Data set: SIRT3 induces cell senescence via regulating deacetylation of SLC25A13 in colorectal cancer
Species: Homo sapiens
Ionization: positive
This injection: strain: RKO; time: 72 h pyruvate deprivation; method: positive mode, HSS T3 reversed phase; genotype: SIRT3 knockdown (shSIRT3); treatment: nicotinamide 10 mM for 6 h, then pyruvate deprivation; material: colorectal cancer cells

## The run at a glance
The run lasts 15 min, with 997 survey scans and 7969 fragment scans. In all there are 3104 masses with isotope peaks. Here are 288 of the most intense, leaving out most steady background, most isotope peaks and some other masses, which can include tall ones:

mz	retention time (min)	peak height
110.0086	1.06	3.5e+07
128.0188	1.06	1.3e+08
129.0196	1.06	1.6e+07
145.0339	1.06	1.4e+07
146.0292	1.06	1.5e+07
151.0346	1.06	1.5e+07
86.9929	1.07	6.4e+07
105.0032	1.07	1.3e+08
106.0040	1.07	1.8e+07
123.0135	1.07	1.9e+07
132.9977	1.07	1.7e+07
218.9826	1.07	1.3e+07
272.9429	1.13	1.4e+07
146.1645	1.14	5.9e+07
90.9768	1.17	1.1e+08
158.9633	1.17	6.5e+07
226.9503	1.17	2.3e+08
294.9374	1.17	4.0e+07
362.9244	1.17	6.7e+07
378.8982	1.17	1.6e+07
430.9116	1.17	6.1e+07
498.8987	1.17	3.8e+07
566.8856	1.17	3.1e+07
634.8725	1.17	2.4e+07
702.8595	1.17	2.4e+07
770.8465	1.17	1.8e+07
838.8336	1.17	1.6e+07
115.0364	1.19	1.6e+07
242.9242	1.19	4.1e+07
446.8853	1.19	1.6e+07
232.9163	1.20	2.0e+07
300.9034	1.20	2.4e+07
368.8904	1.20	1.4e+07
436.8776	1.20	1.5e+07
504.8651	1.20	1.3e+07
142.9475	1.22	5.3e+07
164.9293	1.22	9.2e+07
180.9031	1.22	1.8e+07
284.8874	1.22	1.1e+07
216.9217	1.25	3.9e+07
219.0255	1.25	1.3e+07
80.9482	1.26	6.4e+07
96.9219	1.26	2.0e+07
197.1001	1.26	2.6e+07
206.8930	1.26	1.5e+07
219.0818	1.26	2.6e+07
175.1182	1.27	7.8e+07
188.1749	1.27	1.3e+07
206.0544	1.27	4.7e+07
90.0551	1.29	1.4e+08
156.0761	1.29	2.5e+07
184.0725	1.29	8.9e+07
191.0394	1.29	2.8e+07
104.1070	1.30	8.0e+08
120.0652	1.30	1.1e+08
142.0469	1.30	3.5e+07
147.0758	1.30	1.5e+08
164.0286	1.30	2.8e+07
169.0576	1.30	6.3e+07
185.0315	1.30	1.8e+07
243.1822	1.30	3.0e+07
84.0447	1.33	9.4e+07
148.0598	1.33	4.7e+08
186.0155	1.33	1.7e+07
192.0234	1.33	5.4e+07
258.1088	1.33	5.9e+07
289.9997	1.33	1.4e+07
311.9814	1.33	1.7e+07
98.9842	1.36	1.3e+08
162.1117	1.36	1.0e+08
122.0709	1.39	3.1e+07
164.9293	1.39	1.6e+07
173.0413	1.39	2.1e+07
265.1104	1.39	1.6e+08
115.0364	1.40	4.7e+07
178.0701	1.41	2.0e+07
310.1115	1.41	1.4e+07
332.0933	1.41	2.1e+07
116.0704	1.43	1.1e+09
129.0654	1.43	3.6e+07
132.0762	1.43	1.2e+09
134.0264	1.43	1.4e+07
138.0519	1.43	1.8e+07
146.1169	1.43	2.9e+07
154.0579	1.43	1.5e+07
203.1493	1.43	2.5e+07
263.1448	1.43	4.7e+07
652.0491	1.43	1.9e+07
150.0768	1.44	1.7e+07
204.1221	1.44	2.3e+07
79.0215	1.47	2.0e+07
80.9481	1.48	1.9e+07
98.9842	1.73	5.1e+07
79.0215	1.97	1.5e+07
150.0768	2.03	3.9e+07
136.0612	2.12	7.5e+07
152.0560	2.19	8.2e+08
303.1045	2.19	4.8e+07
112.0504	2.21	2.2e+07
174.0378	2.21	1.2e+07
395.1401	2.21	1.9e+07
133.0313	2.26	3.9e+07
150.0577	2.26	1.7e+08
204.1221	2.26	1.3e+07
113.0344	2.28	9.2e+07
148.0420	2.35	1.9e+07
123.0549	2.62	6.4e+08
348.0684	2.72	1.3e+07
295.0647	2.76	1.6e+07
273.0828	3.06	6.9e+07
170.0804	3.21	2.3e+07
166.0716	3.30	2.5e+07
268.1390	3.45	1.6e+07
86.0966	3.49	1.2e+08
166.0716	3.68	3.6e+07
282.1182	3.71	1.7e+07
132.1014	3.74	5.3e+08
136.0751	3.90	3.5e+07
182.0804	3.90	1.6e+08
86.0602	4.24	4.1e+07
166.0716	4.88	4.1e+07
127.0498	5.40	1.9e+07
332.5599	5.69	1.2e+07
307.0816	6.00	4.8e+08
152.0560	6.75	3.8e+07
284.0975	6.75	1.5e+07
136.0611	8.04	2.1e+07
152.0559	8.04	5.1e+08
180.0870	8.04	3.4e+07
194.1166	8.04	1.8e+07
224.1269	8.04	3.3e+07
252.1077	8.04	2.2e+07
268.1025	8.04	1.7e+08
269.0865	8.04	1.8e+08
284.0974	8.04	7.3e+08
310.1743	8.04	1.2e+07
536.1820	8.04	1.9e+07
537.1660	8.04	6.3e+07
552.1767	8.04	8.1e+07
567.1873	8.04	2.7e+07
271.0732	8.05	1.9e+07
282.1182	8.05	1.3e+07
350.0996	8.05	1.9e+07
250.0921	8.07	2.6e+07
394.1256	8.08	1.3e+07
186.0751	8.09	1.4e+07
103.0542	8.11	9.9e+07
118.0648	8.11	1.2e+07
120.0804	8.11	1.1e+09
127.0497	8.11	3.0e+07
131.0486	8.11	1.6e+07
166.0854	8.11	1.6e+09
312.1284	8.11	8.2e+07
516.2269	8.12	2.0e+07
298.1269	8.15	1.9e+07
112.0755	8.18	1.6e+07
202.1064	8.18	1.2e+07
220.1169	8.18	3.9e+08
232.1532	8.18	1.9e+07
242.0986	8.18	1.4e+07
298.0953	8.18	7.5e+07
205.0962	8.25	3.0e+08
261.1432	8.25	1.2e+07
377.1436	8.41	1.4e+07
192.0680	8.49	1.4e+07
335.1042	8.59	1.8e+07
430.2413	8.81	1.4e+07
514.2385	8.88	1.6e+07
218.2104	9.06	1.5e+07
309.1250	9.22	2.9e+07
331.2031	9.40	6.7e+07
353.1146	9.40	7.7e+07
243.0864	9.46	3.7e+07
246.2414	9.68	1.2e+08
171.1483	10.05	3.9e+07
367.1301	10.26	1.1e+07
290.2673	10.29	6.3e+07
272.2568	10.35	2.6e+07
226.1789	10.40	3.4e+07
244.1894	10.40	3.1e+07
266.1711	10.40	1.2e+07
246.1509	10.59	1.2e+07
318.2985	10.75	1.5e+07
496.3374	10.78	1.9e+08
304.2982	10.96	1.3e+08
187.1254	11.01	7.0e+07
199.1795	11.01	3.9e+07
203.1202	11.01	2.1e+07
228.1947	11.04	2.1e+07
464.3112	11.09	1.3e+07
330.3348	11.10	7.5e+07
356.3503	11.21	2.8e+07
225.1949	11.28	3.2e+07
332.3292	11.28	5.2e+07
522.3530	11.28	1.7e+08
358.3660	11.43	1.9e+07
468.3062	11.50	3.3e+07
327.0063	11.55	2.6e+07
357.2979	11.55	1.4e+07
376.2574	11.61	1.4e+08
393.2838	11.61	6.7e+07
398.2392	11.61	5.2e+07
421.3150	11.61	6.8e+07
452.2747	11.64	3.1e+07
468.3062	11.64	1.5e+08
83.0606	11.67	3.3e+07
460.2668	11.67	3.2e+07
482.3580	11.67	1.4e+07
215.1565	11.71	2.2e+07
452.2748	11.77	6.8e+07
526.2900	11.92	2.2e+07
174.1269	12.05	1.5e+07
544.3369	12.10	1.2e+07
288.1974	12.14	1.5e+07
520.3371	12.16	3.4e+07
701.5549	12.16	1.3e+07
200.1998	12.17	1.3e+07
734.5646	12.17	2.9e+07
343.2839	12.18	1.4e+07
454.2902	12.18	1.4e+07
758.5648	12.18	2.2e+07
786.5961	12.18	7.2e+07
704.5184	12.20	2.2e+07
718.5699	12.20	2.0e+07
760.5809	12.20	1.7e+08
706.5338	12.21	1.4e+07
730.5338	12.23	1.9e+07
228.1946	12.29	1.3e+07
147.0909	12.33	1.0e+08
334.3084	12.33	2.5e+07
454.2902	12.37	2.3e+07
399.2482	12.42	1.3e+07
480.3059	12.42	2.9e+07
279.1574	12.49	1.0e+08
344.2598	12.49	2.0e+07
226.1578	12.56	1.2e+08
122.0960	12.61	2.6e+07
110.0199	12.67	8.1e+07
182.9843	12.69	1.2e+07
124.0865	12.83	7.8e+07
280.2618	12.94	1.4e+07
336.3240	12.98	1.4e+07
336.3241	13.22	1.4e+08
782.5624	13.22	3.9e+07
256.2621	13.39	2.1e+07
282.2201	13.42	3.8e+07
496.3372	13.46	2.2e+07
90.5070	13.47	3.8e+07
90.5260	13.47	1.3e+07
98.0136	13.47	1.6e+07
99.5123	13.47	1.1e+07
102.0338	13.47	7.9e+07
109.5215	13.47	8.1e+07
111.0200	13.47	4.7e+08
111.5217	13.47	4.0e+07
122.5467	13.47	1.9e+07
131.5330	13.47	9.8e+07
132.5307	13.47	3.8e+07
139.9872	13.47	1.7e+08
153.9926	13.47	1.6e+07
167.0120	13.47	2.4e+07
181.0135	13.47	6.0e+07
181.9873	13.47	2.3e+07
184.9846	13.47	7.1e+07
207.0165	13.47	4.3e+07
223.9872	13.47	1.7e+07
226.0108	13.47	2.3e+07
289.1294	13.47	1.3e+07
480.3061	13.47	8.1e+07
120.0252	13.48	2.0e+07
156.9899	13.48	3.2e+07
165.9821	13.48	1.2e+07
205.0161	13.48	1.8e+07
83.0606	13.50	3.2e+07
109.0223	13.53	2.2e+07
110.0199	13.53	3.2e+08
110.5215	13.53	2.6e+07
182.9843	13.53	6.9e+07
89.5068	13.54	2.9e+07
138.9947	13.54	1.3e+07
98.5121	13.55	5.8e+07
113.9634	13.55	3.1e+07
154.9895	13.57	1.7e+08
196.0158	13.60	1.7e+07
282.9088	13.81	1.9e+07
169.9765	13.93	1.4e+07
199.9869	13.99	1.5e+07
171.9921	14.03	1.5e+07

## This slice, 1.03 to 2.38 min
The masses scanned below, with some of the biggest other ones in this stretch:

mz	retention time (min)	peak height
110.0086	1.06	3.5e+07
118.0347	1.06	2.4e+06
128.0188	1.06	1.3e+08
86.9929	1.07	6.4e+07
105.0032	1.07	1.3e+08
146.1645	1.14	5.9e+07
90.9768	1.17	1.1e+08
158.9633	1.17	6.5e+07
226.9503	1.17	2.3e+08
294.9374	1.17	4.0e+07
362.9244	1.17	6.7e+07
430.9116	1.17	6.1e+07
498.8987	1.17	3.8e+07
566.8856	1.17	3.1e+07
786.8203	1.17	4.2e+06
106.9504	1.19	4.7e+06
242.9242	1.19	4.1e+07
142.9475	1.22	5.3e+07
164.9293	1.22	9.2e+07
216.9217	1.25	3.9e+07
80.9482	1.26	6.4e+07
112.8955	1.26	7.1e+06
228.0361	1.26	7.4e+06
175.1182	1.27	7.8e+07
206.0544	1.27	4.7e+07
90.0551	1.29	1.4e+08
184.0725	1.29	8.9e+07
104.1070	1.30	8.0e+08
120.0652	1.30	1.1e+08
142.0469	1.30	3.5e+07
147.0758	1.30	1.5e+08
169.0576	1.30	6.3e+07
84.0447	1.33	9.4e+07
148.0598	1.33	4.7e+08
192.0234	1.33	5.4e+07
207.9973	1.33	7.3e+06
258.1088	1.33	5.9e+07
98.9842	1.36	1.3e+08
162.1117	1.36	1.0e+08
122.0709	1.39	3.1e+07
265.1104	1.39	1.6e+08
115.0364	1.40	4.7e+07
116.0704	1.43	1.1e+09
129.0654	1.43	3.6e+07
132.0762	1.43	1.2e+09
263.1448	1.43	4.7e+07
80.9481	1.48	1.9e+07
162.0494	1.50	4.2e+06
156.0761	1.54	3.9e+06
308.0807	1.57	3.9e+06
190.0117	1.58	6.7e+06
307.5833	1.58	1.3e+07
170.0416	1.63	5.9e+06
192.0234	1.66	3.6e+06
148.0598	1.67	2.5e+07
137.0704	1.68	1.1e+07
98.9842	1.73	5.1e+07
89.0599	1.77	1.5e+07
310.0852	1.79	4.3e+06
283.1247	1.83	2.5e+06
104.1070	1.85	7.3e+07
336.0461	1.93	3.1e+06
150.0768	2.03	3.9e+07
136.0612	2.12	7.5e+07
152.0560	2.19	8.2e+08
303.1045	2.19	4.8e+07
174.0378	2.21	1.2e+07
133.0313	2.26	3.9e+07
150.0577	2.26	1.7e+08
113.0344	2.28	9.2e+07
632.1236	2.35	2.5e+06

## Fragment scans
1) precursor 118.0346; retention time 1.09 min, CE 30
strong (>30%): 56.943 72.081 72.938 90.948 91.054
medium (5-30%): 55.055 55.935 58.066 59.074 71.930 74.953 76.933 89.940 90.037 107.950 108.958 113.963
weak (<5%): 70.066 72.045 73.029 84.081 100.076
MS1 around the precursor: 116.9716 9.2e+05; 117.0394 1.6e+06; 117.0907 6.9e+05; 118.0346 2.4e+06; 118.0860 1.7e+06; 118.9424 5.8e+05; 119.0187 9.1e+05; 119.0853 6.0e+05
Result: Unknown. The spectrum may be mixed.

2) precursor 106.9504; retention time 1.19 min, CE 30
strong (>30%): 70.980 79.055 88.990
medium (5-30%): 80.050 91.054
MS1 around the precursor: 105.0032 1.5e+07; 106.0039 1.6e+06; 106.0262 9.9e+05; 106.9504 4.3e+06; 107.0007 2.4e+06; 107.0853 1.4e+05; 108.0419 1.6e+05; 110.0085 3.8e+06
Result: No annotation.

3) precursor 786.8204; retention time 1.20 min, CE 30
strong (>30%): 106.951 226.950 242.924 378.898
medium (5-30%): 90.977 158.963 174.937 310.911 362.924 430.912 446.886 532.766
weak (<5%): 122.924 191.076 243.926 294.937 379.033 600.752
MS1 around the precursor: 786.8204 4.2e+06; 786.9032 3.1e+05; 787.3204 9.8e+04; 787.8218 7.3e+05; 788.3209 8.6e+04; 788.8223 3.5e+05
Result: Reads as salt cluster ion (C11H7O18F6Na9K+). Estimated probability 0.91.

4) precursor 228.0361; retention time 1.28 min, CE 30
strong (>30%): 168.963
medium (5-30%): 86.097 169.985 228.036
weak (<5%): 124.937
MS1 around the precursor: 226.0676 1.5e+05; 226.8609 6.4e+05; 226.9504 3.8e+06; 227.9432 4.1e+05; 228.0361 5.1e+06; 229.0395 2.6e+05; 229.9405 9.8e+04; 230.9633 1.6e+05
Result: Likely inorganic or metal-containing ion. Estimated probability 0.80.

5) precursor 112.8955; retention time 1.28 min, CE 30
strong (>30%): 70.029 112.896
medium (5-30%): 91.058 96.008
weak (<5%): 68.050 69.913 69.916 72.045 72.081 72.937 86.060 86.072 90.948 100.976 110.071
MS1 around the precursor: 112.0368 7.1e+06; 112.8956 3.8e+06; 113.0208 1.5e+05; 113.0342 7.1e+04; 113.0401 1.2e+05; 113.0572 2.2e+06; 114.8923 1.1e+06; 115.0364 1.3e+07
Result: Unknown.

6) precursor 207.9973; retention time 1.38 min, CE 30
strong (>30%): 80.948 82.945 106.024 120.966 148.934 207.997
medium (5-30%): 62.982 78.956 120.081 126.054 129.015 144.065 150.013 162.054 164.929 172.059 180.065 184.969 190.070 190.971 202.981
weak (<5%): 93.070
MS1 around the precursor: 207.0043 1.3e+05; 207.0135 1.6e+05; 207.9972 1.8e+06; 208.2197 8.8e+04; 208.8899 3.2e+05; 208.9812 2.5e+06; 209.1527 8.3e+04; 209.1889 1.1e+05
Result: C3H8NNaO6P+; most likely C3H8NO6P as [M+Na]+. No structure assigned.

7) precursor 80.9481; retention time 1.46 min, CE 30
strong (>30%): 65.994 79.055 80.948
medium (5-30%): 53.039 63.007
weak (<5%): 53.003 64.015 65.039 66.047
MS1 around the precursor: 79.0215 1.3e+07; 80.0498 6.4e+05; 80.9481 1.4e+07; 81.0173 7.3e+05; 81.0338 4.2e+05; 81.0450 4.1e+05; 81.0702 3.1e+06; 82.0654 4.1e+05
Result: Unknown.

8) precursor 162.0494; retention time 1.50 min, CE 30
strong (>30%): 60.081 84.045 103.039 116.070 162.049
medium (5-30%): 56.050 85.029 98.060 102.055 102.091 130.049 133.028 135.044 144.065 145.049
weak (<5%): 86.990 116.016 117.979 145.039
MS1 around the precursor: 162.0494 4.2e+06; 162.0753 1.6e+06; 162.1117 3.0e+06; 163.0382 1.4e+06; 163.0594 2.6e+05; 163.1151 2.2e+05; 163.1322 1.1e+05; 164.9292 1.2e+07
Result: Unassigned. The spectrum may be mixed.

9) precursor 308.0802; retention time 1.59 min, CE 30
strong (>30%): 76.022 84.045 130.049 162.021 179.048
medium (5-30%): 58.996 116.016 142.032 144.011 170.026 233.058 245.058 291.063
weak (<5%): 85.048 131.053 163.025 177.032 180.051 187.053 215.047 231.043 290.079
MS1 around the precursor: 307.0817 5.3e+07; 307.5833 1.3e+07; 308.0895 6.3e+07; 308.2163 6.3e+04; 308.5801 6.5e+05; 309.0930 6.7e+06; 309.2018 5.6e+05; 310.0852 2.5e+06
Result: Small ions: 130.049 C5H8NO3+, 84.045 C4H6NO+. Often a marker: 84.045 (glutamate or glutamine fragment); isomers are possible. The spectrum may be mixed.

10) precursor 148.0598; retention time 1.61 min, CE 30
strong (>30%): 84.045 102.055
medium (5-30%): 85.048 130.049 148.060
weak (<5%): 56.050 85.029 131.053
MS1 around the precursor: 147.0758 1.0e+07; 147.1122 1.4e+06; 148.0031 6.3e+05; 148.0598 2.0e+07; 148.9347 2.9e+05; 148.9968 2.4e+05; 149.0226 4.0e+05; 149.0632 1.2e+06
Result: Putatively glutamic acid (C5H9NO4, [M+H]+): NC(CCC(=O)O)C(=O)O. Belongs to Carboxylic acids and derivatives.
Peak assignments: 148.060 C5H10NO4+ precursor; 130.049 C5H8NO3+; 102.055 C4H8NO2+; 85.029 C4H5O2+; 84.045 C4H6NO+; 56.050 C3H6N+

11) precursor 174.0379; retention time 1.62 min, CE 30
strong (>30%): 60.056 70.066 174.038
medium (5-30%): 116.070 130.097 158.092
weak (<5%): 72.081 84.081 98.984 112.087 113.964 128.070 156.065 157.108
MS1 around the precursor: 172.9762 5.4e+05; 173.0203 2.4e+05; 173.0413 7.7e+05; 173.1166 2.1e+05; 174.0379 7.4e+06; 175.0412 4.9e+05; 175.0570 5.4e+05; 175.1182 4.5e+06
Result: Composition C5H5N5NaO+; not identified further. Another ion of the same compound would help confirm this. Much of the strong signal is not assigned to this ion.

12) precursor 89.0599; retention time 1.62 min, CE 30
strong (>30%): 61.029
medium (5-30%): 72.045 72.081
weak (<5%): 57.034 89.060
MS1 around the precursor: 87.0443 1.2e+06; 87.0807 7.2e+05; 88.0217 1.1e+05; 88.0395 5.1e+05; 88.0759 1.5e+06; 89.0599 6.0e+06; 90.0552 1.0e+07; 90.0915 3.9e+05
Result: C4H9O2+; most likely C4H8O2 as [M+H]+. No structure assigned. Estimated probability 0.75.
Peak assignments: 89.060 C4H9O2+ precursor; 61.029 C2H5O2+
Chance of each structure for C4H8O2 [M+H]+: Ethyl acetate, CCOC(C)=O: 0.41; 2-methoxy-3-methyloxirane, COC1OC1C: 0.05; 2-methyloxetan-2-ol, CC1(O)CCO1: 0.04; something else: 0.50

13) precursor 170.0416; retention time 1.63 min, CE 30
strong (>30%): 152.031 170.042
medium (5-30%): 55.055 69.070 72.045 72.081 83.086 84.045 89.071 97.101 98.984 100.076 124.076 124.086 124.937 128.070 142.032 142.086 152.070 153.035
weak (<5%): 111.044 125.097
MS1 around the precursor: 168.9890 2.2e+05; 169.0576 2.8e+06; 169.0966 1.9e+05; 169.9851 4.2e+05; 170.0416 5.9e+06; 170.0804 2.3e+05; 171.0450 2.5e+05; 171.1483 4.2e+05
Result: Tentatively glutamic acid, NC(CCC(=O)O)C(=O)O (C5H9NO4, [M+Na]+). Estimated probability 0.65.
Peak assignments: 170.042 C5H9NNaO4+ precursor; 152.031 C5H7NNaO3+; 84.045 C4H6NO+; 72.045 C3H6NO+; 55.055 C4H7+
Chance of each structure for C5H9NO4 [M+Na]+: glutamic acid, NC(CCC(=O)O)C(=O)O: 0.65; 4,5-dihydroxypyrrolidine-2-carboxylic acid, O=C(O)C1CC(O)C(O)N1: 0.03; something else: 0.32

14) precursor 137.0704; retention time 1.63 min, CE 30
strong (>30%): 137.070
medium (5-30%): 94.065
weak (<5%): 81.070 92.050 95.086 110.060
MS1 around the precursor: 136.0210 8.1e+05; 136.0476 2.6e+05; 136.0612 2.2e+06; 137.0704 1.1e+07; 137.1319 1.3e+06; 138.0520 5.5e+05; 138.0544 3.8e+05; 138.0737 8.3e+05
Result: Likely 1-Methylnicotinamide, C[n+]1cccc(C(N)=O)c1 (C7H9N2O, [M]+). Estimated probability 0.88. Class: Pyridines and derivatives.
Peak assignments: 137.070 C7H9N2O+ precursor; 110.060 C6H8NO+; 94.065 C6H8N+; 92.050 C6H6N+; 81.070 C6H9+
Chance of each structure for C7H9N2O [M]+: 1-Methylnicotinamide, C[n+]1cccc(C(N)=O)c1: 0.88; something else: 0.12

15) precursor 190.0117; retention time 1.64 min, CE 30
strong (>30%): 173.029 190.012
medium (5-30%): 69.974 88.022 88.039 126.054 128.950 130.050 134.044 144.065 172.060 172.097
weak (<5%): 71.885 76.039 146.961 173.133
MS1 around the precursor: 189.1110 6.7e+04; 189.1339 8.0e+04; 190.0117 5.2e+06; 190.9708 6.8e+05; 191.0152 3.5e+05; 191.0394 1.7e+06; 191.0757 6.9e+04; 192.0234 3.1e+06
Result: Composition C5H5KN5O+; not identified further. Another ion of the same compound would help confirm this.

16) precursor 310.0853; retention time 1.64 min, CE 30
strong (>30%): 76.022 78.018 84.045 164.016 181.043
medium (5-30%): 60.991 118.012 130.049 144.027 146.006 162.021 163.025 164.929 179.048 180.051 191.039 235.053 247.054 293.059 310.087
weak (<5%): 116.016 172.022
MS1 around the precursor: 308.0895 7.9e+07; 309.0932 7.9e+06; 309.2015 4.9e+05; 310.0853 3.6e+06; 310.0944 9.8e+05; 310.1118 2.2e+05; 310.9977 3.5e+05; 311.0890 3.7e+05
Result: Small ions: 130.049 C5H8NO3+, 84.045 C4H6NO+. Often a marker: 84.045 (glutamate or glutamine fragment); isomers are possible.

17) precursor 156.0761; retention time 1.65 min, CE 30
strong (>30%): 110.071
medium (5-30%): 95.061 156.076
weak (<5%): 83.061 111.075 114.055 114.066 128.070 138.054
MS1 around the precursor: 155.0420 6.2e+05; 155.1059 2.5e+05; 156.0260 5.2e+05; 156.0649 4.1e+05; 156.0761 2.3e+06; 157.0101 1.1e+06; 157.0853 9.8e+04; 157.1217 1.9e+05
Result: Likely histidine, NC(Cc1c[nH]cn1)C(=O)O (C6H9N3O2, [M+H]+). Estimated probability 0.89.
Peak assignments: 156.076 C6H10N3O2+ precursor; 110.071 C5H8N3+ histidine immonium; 95.061 C5H7N2+
Chance of each structure for C6H9N3O2 [M+H]+: histidine, NC(Cc1c[nH]cn1)C(=O)O: 0.89; something else: 0.11

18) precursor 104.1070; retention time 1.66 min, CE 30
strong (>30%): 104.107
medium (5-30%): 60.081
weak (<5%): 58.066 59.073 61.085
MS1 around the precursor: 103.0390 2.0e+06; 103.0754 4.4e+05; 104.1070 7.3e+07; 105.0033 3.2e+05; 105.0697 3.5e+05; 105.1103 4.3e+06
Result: Tentatively Choline, C[N+](C)(C)CCO (C5H14NO, [M]+). Estimated probability 0.69. Class: Organonitrogen compounds.
Peak assignments: 104.107 C5H14NO+ precursor; 60.081 C3H10N+; 58.066 C3H8N+
Chance of each structure for C5H14NO [M]+: Choline, C[N+](C)(C)CCO: 0.69; something else: 0.31

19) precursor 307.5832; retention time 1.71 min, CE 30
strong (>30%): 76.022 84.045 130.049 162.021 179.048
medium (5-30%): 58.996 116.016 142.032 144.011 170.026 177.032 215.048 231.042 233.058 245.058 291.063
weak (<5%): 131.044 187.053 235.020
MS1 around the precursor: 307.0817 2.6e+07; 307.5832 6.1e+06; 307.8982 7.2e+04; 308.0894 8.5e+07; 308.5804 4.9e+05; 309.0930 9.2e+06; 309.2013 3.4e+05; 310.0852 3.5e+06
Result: Small ions: 84.045 C4H6NO+. Often a marker: 84.045 (glutamate or glutamine fragment); isomers are possible. The spectrum may be mixed.

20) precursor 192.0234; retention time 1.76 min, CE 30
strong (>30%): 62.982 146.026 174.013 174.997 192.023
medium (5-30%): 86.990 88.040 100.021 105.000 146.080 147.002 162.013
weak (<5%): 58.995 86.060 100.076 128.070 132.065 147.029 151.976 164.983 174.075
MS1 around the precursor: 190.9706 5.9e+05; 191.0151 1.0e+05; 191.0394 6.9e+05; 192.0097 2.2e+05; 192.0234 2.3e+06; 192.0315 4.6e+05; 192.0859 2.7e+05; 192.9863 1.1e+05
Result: Appears at about the same time as scan 10, and together they fit one molecule, C5H9NO4, as [M+H]+ there and [M+2Na-H]+ here. Without that clue: Neutral losses: NH3 to 174.997, H2O to 174.013, CH3NO to 147.002, C5H7NO3 to 62.982.

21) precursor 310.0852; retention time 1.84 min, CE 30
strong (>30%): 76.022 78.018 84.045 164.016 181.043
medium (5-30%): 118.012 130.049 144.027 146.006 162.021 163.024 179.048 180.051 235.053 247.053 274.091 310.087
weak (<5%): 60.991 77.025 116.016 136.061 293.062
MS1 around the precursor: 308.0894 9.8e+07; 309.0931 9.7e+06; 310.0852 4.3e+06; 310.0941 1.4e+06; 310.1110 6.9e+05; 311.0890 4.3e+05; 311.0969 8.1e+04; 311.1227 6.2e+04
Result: Small ions: 130.049 C5H8NO3+, 84.045 C4H6NO+. Often a marker: 84.045 (glutamate or glutamine fragment); isomers are possible.

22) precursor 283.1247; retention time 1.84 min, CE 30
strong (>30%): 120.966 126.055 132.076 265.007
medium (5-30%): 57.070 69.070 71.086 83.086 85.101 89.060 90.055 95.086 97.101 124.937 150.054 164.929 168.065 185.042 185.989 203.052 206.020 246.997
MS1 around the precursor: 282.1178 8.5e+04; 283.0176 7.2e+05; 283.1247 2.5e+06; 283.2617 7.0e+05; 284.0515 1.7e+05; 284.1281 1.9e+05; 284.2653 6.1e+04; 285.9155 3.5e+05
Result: Best ion formula, uncertain: C11H20N2NaO5+. This spectrum alone may not be enough to confirm it.

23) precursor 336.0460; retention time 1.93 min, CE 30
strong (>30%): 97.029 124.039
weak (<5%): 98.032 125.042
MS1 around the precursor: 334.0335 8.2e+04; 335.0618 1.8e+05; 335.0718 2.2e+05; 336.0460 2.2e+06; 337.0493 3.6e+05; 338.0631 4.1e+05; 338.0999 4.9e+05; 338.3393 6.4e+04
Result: Likely nicotinate mononucleotide, O=C([O-])c1ccc[n+](C2OC(COP(=O)(O)O)C(O)C2O)c1 (C11H14NO9P, [M+H]+). Estimated probability 0.81.
Peak assignments: 124.039 C6H6NO2+; 97.029 C5H5O2+
Chance of each structure for C11H14NO9P [M+H]+: nicotinate mononucleotide, O=C([O-])c1ccc[n+](C2OC(COP(=O)(O)O)C(O)C2O)c1: 0.81; O=C(O)c1cccc[n+]1C1OC(COP(=O)([O-])O)C(O)C1O: 0.05; O=C(OC1OC(COP(=O)(O)O)C(O)C1O)c1cccnc1: 0.04; COP(=O)([O-])OC1OC([n+]2cccc(C(=O)O)c2)C(O)C1O: 0.03; something else: 0.07

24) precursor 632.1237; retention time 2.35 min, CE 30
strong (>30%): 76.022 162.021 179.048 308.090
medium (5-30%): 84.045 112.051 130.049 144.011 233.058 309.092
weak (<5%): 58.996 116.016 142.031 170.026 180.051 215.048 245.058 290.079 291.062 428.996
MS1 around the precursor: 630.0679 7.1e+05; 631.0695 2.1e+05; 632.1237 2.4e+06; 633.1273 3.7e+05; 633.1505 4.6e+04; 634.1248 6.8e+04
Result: Small ions: 130.049 C5H8NO3+, 112.051 C4H6N3O+, 84.045 C4H6NO+.

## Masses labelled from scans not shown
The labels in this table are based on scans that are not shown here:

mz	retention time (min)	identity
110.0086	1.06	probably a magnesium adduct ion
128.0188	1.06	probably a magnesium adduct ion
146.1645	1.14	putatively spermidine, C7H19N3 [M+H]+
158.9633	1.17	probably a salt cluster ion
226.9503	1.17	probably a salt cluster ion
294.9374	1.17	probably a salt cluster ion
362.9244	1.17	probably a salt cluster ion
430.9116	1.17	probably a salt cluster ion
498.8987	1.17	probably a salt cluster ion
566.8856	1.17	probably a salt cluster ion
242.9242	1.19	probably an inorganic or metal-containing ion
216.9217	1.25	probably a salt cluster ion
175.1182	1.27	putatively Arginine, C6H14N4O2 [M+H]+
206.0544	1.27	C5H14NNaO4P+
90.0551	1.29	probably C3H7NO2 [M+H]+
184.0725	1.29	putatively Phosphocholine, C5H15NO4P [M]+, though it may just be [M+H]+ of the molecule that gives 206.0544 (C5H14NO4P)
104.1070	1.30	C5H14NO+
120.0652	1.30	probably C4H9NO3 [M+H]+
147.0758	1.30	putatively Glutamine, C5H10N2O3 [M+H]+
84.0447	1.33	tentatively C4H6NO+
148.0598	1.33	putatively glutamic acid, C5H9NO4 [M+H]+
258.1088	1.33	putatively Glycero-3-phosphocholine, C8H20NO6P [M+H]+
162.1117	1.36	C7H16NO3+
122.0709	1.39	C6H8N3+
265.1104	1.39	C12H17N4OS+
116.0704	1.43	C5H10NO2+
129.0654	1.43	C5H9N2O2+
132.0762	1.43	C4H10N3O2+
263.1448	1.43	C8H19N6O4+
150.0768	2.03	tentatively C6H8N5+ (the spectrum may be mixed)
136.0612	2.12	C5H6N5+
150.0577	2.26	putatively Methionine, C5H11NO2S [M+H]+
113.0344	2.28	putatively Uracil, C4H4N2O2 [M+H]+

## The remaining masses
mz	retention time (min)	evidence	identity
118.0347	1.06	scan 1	unknown
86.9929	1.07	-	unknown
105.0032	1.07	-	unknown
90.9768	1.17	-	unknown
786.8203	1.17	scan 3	probably a salt cluster ion
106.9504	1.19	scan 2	unknown
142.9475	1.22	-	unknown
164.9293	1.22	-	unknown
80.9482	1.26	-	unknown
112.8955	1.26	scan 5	unknown
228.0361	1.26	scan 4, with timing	probably [M+2Na-H]+ of the molecule that gives 206.0544 (C5H14NO4P)
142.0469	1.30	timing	probably [M+Na]+ of the molecule that gives 120.0652 (C4H9NO3)
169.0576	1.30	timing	probably [M+Na]+ of the molecule that gives 147.0758 (putatively Glutamine)
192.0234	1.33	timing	probably [M+2Na-H]+ of the molecule that gives 148.0598 (putatively glutamic acid)
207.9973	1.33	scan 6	probably C3H8NO6P [M+Na]+
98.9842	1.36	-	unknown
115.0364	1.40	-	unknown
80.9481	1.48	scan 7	unknown
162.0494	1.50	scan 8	unknown
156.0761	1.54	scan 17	likely histidine, C6H9N3O2 [M+H]+
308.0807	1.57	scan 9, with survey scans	probably an isotope peak of 307.0817
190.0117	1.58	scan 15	probably C5H5KN5O+
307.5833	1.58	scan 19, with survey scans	probably an isotope peak of 307.0817
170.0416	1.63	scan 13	tentatively glutamic acid, C5H9NO4 [M+Na]+
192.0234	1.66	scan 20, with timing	probably [M+2Na-H]+ of the molecule that gives 148.0598 (putatively glutamic acid)
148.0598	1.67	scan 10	putatively glutamic acid, C5H9NO4 [M+H]+
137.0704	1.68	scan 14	likely 1-Methylnicotinamide, C7H9N2O [M]+
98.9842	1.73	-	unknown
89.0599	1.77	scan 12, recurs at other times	probably C4H8O2 [M+H]+ (perhaps background, or a peak's tail)
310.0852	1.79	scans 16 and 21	unknown
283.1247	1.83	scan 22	tentatively C11H20N2NaO5+
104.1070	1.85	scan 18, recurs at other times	tentatively Choline, C5H14NO [M]+ (perhaps background, or a peak's tail)
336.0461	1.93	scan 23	likely nicotinate mononucleotide, C11H14NO9P [M+H]+
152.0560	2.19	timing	probably [M+H]+ of the molecule that gives 174.0378 (C5H5N5O)
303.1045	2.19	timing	probably [2M+H]+ of the molecule that gives 174.0378 (C5H5N5O)
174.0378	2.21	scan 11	probably C5H5N5NaO+ (the spectrum may be mixed), which with 152.0560 and 303.1045 fits [M+Na]+ of C5H5N5O
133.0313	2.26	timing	probably [M+H-NH3]+ of the molecule that gives 150.0577 (putatively Methionine)
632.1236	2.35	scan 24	unknown

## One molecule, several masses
- At 1.27 min, 2 masses probably come from one molecule, C5H14NO4P: 206.0544 [M+Na]+ and 228.0361 [M+2Na-H]+.
- At 1.30 min, 2 masses probably come from one molecule, putatively Glutamine (C5H10N2O3): 147.0758 [M+H]+ and 169.0576 [M+Na]+.
- At 1.30 min, 2 masses probably come from one molecule, C4H9NO3: 120.0652 [M+H]+ and 142.0469 [M+Na]+.
- At 1.33 min, 2 masses probably come from one molecule, putatively glutamic acid (C5H9NO4): 148.0598 [M+H]+ and 192.0234 [M+2Na-H]+.
- At 1.67 min, 2 masses probably come from one molecule, putatively glutamic acid (C5H9NO4): 148.0598 [M+H]+ and 192.0234 [M+2Na-H]+.
- At 2.21 min, 3 masses probably come from one molecule, C5H5N5O: 174.0378 [M+Na]+, 152.0560 [M+H]+ and 303.1045 [2M+H]+.
- At 2.26 min, 2 masses probably come from one molecule, putatively Methionine (C5H11NO2S): 150.0577 [M+H]+ and 133.0313 [M+H-NH3]+.